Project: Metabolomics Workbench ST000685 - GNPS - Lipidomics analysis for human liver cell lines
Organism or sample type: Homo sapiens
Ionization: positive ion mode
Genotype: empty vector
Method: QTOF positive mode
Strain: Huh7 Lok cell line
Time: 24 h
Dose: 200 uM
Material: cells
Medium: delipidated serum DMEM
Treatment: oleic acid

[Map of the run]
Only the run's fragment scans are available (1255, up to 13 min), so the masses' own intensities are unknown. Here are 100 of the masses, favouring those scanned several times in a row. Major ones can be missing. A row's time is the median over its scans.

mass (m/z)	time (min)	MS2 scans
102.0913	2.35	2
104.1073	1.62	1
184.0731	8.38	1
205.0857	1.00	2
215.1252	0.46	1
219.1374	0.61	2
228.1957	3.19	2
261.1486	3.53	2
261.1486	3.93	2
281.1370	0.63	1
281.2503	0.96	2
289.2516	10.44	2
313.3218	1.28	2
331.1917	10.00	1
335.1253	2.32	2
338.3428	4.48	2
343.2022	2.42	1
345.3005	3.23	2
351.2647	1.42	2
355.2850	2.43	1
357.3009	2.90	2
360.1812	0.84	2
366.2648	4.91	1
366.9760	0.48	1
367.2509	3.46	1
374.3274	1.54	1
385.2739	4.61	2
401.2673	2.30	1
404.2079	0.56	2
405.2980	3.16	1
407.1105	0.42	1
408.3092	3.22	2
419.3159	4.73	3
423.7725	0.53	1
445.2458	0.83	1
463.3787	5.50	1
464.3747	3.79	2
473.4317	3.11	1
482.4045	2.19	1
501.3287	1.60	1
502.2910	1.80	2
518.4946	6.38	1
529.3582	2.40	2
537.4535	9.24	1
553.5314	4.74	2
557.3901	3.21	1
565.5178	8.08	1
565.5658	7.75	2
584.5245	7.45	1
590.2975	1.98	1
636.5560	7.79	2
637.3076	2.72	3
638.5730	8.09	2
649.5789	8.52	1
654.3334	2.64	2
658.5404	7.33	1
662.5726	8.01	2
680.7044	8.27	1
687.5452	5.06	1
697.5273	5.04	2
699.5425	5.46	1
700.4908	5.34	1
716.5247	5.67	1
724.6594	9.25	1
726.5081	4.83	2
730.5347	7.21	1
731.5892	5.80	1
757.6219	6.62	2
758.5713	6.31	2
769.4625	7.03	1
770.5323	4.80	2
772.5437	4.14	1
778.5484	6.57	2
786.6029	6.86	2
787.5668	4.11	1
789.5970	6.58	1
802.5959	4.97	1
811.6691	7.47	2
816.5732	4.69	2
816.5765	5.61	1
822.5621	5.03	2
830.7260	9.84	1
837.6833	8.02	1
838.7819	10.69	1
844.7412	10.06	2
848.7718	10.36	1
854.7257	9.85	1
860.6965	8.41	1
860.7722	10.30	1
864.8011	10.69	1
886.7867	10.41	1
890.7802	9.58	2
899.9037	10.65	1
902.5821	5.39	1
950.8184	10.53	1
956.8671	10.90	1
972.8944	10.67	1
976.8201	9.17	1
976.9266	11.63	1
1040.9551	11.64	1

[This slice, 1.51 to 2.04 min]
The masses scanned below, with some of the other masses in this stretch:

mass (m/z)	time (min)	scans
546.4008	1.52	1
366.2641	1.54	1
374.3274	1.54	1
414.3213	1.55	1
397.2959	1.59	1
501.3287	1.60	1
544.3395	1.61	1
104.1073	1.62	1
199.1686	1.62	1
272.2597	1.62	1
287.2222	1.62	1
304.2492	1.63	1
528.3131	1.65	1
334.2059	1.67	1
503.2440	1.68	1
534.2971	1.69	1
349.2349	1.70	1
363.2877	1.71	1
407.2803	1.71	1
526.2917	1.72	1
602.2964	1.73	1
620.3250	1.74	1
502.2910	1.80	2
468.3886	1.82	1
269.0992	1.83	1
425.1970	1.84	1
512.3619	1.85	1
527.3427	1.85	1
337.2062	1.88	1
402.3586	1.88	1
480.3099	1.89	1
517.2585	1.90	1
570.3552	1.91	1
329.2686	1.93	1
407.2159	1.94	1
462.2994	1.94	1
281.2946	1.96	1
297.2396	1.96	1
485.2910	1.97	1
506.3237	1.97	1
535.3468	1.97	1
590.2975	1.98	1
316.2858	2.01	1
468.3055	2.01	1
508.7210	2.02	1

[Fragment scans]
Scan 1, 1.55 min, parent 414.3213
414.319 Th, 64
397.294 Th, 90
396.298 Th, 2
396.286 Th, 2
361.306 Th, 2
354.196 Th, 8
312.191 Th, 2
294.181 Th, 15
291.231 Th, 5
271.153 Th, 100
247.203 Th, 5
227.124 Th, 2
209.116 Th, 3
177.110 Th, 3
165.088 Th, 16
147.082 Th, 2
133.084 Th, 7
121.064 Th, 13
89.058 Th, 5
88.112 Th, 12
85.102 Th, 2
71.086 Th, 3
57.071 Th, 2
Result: [M+NH4]+ of C23H40O5; a weak lead is CCCCCCC(C)(C)c1ccc(OCCOCCOCCOCCO)cc1 or something close to it.
Structure candidates for C23H40O5 [M+NH4]+, most likely first: CCCCCCC(C)(C)c1ccc(OCCOCCOCCOCCO)cc1 0.43; nonoxynol 4, CCCCCCCCCc1ccc(OCCOCCOCCOCCO)cc1 0.14; CCCCCC(C)(CC)c1ccc(OCCOCCOCCOCCO)cc1 0.03; something else 0.40
Peak formulas, by exact mass: 414.319 C23H44NO5+ precursor; 397.294 C23H41O5+ (loss of NH3); 271.153 C14H23O5+; 121.064 C8H9O+

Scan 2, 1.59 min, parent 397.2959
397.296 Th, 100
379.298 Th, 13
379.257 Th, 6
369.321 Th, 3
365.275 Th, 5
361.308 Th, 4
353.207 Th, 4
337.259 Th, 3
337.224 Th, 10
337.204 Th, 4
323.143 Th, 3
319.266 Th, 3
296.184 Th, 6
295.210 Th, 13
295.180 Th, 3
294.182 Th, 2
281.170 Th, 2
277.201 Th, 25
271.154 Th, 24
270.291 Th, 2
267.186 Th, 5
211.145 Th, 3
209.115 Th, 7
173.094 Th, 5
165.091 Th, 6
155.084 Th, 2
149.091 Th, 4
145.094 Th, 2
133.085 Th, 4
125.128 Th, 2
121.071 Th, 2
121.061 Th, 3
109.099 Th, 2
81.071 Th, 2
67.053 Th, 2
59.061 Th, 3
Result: Comes out with scan 1, and the two masses fit one molecule, C23H40O5, as [M+NH4]+ there and [M+H]+ here. That would make the ion C23H41O5+.

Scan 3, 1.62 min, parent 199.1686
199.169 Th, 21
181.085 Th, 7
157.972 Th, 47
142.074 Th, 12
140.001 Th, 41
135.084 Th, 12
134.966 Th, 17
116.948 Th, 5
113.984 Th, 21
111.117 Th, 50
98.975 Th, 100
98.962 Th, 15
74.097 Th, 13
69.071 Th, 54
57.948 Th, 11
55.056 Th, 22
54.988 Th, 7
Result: Ion formula probably C12H23O2+. This spectrum alone may not be enough to confirm it.

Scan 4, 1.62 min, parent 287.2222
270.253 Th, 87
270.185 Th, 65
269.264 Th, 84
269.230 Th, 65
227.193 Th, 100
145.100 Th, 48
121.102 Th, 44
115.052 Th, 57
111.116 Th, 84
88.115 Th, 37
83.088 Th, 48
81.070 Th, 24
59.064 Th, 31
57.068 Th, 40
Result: Ion formula probably C16H31O4+. A better scan would help confirm this.

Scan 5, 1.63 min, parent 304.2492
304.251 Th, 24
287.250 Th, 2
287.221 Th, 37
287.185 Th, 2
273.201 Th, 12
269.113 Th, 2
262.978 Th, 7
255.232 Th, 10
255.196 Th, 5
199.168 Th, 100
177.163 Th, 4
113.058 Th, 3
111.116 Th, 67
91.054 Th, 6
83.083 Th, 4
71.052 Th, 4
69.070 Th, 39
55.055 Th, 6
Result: Composition C16H34NO4+; not identified further. Likely class: Carboxylic acids and derivatives.
Peak formulas, by exact mass: 287.221 C16H31O4+ (loss of NH3); 255.196 C15H27O3+; 199.168 C12H23O2+; 177.163 C13H21+; 111.116 C8H15+; 91.054 C7H7+; 69.070 C5H9+; 55.055 C4H7+

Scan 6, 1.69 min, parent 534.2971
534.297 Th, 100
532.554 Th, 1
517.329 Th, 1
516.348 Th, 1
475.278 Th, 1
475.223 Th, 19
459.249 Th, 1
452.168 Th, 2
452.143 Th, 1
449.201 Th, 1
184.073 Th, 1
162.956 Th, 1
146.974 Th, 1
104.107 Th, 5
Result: Ion C24H50KNO7P+, likely [M+K]+ of C24H50NO7P; structure open.
Peak formulas, by exact mass: 534.297 C24H50KNO7P+ precursor; 475.223 C21H41KO7P+ (loss of C3H9N); 104.107 C5H14NO+

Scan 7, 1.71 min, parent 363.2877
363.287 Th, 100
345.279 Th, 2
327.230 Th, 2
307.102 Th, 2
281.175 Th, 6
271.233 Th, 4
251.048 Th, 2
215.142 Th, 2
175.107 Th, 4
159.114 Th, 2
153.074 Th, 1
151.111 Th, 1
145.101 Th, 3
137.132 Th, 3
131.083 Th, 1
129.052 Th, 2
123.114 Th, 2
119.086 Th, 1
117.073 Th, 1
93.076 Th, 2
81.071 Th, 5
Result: By mass alone: 145.101 C11H13+, 137.132 C10H17+, 119.086 C9H11+.

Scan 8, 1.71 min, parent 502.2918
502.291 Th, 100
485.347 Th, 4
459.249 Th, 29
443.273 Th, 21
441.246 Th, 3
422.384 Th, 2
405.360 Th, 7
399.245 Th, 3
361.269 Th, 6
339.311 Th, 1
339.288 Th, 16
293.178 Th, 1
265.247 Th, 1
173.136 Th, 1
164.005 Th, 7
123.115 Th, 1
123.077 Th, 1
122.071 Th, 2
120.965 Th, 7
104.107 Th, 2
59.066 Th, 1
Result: Ion C23H46NNaO7P+, likely [M+Na]+ of C23H46NO7P; structure open. A better scan would help confirm this.
Peak formulas, by exact mass: 502.291 C23H46NNaO7P+ precursor; 459.249 C21H41NaO7P+ (loss of C2H5N); 361.269 C21H38NaO3+; 123.077 C6H12NaO+; 104.107 C5H14NO+

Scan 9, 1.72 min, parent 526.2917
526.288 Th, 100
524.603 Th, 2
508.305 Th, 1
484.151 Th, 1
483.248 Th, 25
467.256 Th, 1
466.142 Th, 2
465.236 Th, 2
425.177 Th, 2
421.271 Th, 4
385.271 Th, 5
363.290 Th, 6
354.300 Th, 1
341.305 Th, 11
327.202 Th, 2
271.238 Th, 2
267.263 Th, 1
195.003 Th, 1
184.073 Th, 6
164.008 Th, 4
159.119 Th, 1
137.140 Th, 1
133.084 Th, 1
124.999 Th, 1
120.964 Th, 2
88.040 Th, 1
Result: Composition C25H46NNaO7P+; not identified further.
Peak formulas, by exact mass: 526.288 C25H46NNaO7P+ precursor; 483.248 C23H41NaO7P+ (loss of C2H5N); 465.236 C23H39NaO6P+ (loss of C2H7NO); 363.290 C23H39O3+; 341.305 C21H41O3+; 164.008 C2H8NNaO4P+

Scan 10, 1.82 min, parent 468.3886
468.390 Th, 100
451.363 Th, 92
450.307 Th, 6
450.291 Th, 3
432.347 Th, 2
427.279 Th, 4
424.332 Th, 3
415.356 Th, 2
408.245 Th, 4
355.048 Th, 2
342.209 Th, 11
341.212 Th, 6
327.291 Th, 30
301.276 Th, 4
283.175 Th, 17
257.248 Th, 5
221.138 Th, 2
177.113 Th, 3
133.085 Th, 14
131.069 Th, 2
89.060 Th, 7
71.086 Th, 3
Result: Ion C24H54NO7+, likely [M+NH4]+ of C24H50O7; structure open.
Structure candidates for C24H50O7 [M+NH4]+, most likely first: Hexaethylene glycol monododecyl ether, CCCCCCCCCCCCOCCOCCOCCOCCOCCOCCO 0.53; something else 0.47
Peak formulas, by exact mass: 468.390 C24H54NO7+ precursor; 451.363 C24H51O7+ (loss of NH3); 283.175 C12H27O7+; 257.248 C16H33O2+

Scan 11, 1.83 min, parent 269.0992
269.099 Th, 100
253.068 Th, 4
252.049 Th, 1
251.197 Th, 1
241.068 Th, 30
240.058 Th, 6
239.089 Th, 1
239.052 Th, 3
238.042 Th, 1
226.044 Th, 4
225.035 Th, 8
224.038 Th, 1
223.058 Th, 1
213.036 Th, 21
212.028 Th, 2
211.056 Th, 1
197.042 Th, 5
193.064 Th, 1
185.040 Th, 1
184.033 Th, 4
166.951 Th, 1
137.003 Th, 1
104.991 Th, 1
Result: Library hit: 2,4-Diethyl-thioxanthen-9-one; C17H16OS; [M+H]+; CCc1cc(CC)c2sc3ccccc3c(=O)c2c1.
Peak formulas, by exact mass: 269.099 C17H17OS+ precursor; 253.068 C16H13OS+ (loss of CH4); 241.068 C15H13OS+ (loss of C2H4); 240.058 C15H12OS+•; 239.089 C16H15S+ (loss of CH2O); 239.052 C15H11OS+ (loss of C2H6); 226.044 C14H10OS+•; 225.035 C14H9OS+ (loss of C3H8); 223.058 C15H11S+ (loss of C2H6O); 213.036 C13H9OS+ (loss of C4H8); 211.056 C14H11S+ (loss of C3H6O); 197.042 C13H9S+ (loss of C4H8O); 193.064 C14H9O+ (loss of C3H8S); 184.033 C12H8S+•

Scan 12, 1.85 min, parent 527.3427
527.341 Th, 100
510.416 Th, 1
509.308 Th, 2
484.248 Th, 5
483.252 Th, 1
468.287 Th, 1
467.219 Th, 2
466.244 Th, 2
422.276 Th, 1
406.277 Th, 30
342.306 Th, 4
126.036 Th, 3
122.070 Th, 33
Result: Ion C30H47N4O2S+, likely [M]+ of C30H47N4O2S; structure open. Likely class: Diazines.
Structure candidates for C30H47N4O2S [M]+, most likely first: CCCCCC=CCC=CCCCCCCCC(=O)OCCc1sc[n+](Cc2cnc(C)nc2N)c1C (in silico) 0.13; CCCCCC=CCC=CCCCCCCCC(=O)Nc1nc(C)ncc1C[n+]1csc(CCO)c1C (in silico) 0.06; something else 0.81
Peak formulas, by exact mass: 527.341 C30H47N4O2S+ precursor; 406.277 C24H40NO2S+; 126.036 C6H8NS+; 122.070 C6H8N3+

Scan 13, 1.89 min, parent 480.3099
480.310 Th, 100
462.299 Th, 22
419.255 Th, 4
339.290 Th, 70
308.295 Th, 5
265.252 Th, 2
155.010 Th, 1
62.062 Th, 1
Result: Comes out with scan 8, and the two masses fit one molecule, C23H46NO7P, as [M+Na]+ there and [M+H]+ here. LPE 18:1, C23H46NO7P, [M+H]+; lysophosphatidylethanolamine by its class-specific fragments. The chain is known only by its carbons and double bonds.
Peak formulas, by exact mass: 480.310 C23H47NO7P+ precursor; 462.299 C23H45NO6P+ (loss of H2O); 419.255 C21H40O6P+ (loss of C2H7NO); 339.290 C21H39O3+; 308.295 C20H38NO+

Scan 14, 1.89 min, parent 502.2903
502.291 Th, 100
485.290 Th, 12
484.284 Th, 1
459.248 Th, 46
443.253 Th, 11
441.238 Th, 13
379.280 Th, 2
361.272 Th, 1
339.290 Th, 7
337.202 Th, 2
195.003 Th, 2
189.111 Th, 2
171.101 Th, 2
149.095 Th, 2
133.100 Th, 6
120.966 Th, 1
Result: Comes out with scan 13, and the two masses fit one molecule, C23H46NO7P, as [M+H]+ there and [M+Na]+ here. Level 3: C23H46NO7P | [M+Na]+ | LPE 18:1 or isomer.
Peak formulas, by exact mass: 502.291 C23H46NNaO7P+ precursor; 459.248 C21H41NaO7P+ (loss of C2H5N); 441.238 C21H39NaO6P+ (loss of C2H7NO); 379.280 C21H40NaO4+; 361.272 C21H38NaO3+; 339.290 C21H39O3+; 195.003 C3H9NaO6P+

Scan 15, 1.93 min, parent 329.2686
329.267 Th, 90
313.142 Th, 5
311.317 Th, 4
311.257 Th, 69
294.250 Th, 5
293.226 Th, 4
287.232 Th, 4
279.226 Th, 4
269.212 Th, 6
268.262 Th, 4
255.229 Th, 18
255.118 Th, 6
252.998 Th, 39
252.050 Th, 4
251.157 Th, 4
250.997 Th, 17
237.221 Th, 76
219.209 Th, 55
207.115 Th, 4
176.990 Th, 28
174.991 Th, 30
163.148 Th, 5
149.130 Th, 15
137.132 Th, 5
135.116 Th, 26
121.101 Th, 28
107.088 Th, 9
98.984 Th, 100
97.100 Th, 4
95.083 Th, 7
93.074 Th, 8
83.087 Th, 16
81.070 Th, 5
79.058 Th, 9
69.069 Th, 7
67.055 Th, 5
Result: Composition C19H37O4+; not identified further.

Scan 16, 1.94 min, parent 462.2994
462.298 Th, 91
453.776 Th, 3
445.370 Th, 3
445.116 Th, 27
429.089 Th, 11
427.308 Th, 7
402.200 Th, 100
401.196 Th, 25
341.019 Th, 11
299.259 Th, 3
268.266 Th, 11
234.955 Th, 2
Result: Ion formula probably C23H45NO6P+. This ion alone may not settle the call. Much of the strong signal is not assigned to this ion.

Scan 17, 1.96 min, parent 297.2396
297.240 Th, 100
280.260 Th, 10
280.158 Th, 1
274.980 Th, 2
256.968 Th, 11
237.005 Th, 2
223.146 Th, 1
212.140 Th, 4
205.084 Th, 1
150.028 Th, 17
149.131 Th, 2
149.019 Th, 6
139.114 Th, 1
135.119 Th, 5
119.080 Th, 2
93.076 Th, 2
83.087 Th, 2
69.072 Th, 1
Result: Ion formula probably C16H34NaO3+. This ion alone may not settle the call.

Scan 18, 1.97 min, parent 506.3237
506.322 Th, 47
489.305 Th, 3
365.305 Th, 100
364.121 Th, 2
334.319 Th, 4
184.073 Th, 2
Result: Lipid: LPE 20:2 (C25H48NO7P, [M+H]+). The chain is known only by its carbons and double bonds.
Peak formulas, by exact mass: 506.322 C25H49NO7P+ precursor; 365.305 C23H41O3+

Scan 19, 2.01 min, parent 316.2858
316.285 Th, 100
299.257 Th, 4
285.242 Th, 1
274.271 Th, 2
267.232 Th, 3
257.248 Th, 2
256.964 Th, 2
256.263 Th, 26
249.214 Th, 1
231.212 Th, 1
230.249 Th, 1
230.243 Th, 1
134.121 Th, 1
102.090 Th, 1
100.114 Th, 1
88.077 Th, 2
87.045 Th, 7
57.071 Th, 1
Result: Composition C18H38NO3+; not identified further.
Structure candidates for C18H37NO3 [M+H]+, most likely first: 2-[dodecyl(2-hydroxyethyl)amino]ethyl acetate, CCCCCCCCCCCCN(CCO)CCOC(C)=O 0.26; something else 0.74
Peak formulas, by exact mass: 316.285 C18H38NO3+ precursor; 299.257 C18H35O3+ (loss of NH3); 267.232 C17H31O2+; 257.248 C16H33O2+ (loss of C2H5NO); 256.263 C16H34NO+ (loss of C2H4O2); 88.077 C4H10NO+

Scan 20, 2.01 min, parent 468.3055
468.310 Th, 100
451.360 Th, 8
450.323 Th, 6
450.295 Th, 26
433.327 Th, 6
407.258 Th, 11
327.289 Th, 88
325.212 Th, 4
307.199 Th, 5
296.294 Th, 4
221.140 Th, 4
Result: Composition C22H47NO7P+; not identified further.
Peak formulas, by exact mass: 468.310 C22H47NO7P+ precursor; 450.295 C22H45NO6P+ (loss of H2O); 327.289 C20H39O3+; 325.212 C15H34O5P+; 296.294 C19H38NO+

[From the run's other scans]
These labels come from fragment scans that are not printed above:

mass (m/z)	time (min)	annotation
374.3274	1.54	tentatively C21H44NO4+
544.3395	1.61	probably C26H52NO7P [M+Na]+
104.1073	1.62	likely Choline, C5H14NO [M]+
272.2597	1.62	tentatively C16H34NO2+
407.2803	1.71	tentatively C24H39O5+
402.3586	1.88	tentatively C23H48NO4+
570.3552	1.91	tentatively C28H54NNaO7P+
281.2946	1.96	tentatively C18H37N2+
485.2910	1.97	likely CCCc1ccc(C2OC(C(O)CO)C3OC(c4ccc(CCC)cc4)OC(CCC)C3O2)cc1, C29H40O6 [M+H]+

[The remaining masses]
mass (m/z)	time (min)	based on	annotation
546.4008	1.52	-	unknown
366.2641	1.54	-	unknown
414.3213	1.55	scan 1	tentatively CCCCCCC(C)(C)c1ccc(OCCOCCOCCOCCO)cc1 or an isomer, C23H40O5 [M+NH4]+, usually a lab contaminant
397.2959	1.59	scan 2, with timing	probably [M+H]+ of the molecule that gives 414.3213 (tentatively CCCCCCC(C)(C)c1ccc(OCCOCCOCCOCCO)cc1 or an isomer), usually a lab contaminant
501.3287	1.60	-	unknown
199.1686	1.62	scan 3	tentatively C12H23O2+
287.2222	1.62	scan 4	tentatively C16H31O4+
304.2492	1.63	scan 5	C16H34NO4+
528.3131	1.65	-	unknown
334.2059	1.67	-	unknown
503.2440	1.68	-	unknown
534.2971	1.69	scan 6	probably C24H50NO7P [M+K]+
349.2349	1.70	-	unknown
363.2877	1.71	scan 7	unknown
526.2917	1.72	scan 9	C25H46NNaO7P+
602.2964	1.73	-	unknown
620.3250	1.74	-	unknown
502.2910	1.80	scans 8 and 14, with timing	probably [M+Na]+ of the molecule that gives 480.3099 (LPE 18:1)
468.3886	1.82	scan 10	probably C24H50O7 [M+NH4]+
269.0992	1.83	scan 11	putatively 2,4-Diethyl-thioxanthen-9-one, C17H16OS [M+H]+, usually a lab contaminant
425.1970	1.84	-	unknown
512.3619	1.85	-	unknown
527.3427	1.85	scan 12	probably C30H47N4O2S [M]+
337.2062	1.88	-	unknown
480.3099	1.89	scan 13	LPE 18:1, C23H46NO7P [M+H]+
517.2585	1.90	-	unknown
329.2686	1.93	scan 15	probably C19H37O4+
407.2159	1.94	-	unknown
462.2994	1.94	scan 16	tentatively C23H45NO6P+ (the spectrum may be mixed)
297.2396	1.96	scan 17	tentatively C16H34NaO3+
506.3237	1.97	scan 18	LPE 20:2, C25H48NO7P [M+H]+
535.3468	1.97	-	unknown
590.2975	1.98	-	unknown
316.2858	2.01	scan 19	C18H38NO3+
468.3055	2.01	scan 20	C22H47NO7P+
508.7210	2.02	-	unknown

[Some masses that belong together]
- At 1.55 min, 2 masses probably come from one molecule, tentatively CCCCCCC(C)(C)c1ccc(OCCOCCOCCOCCO)cc1 or an isomer (C23H40O5), usually a lab contaminant: 414.3213 [M+NH4]+ and 397.2959 [M+H]+.
- At 1.89 min, 2 masses probably come from one molecule, LPE 18:1 (C23H46NO7P): 480.3099 [M+H]+ and 502.2910 [M+Na]+.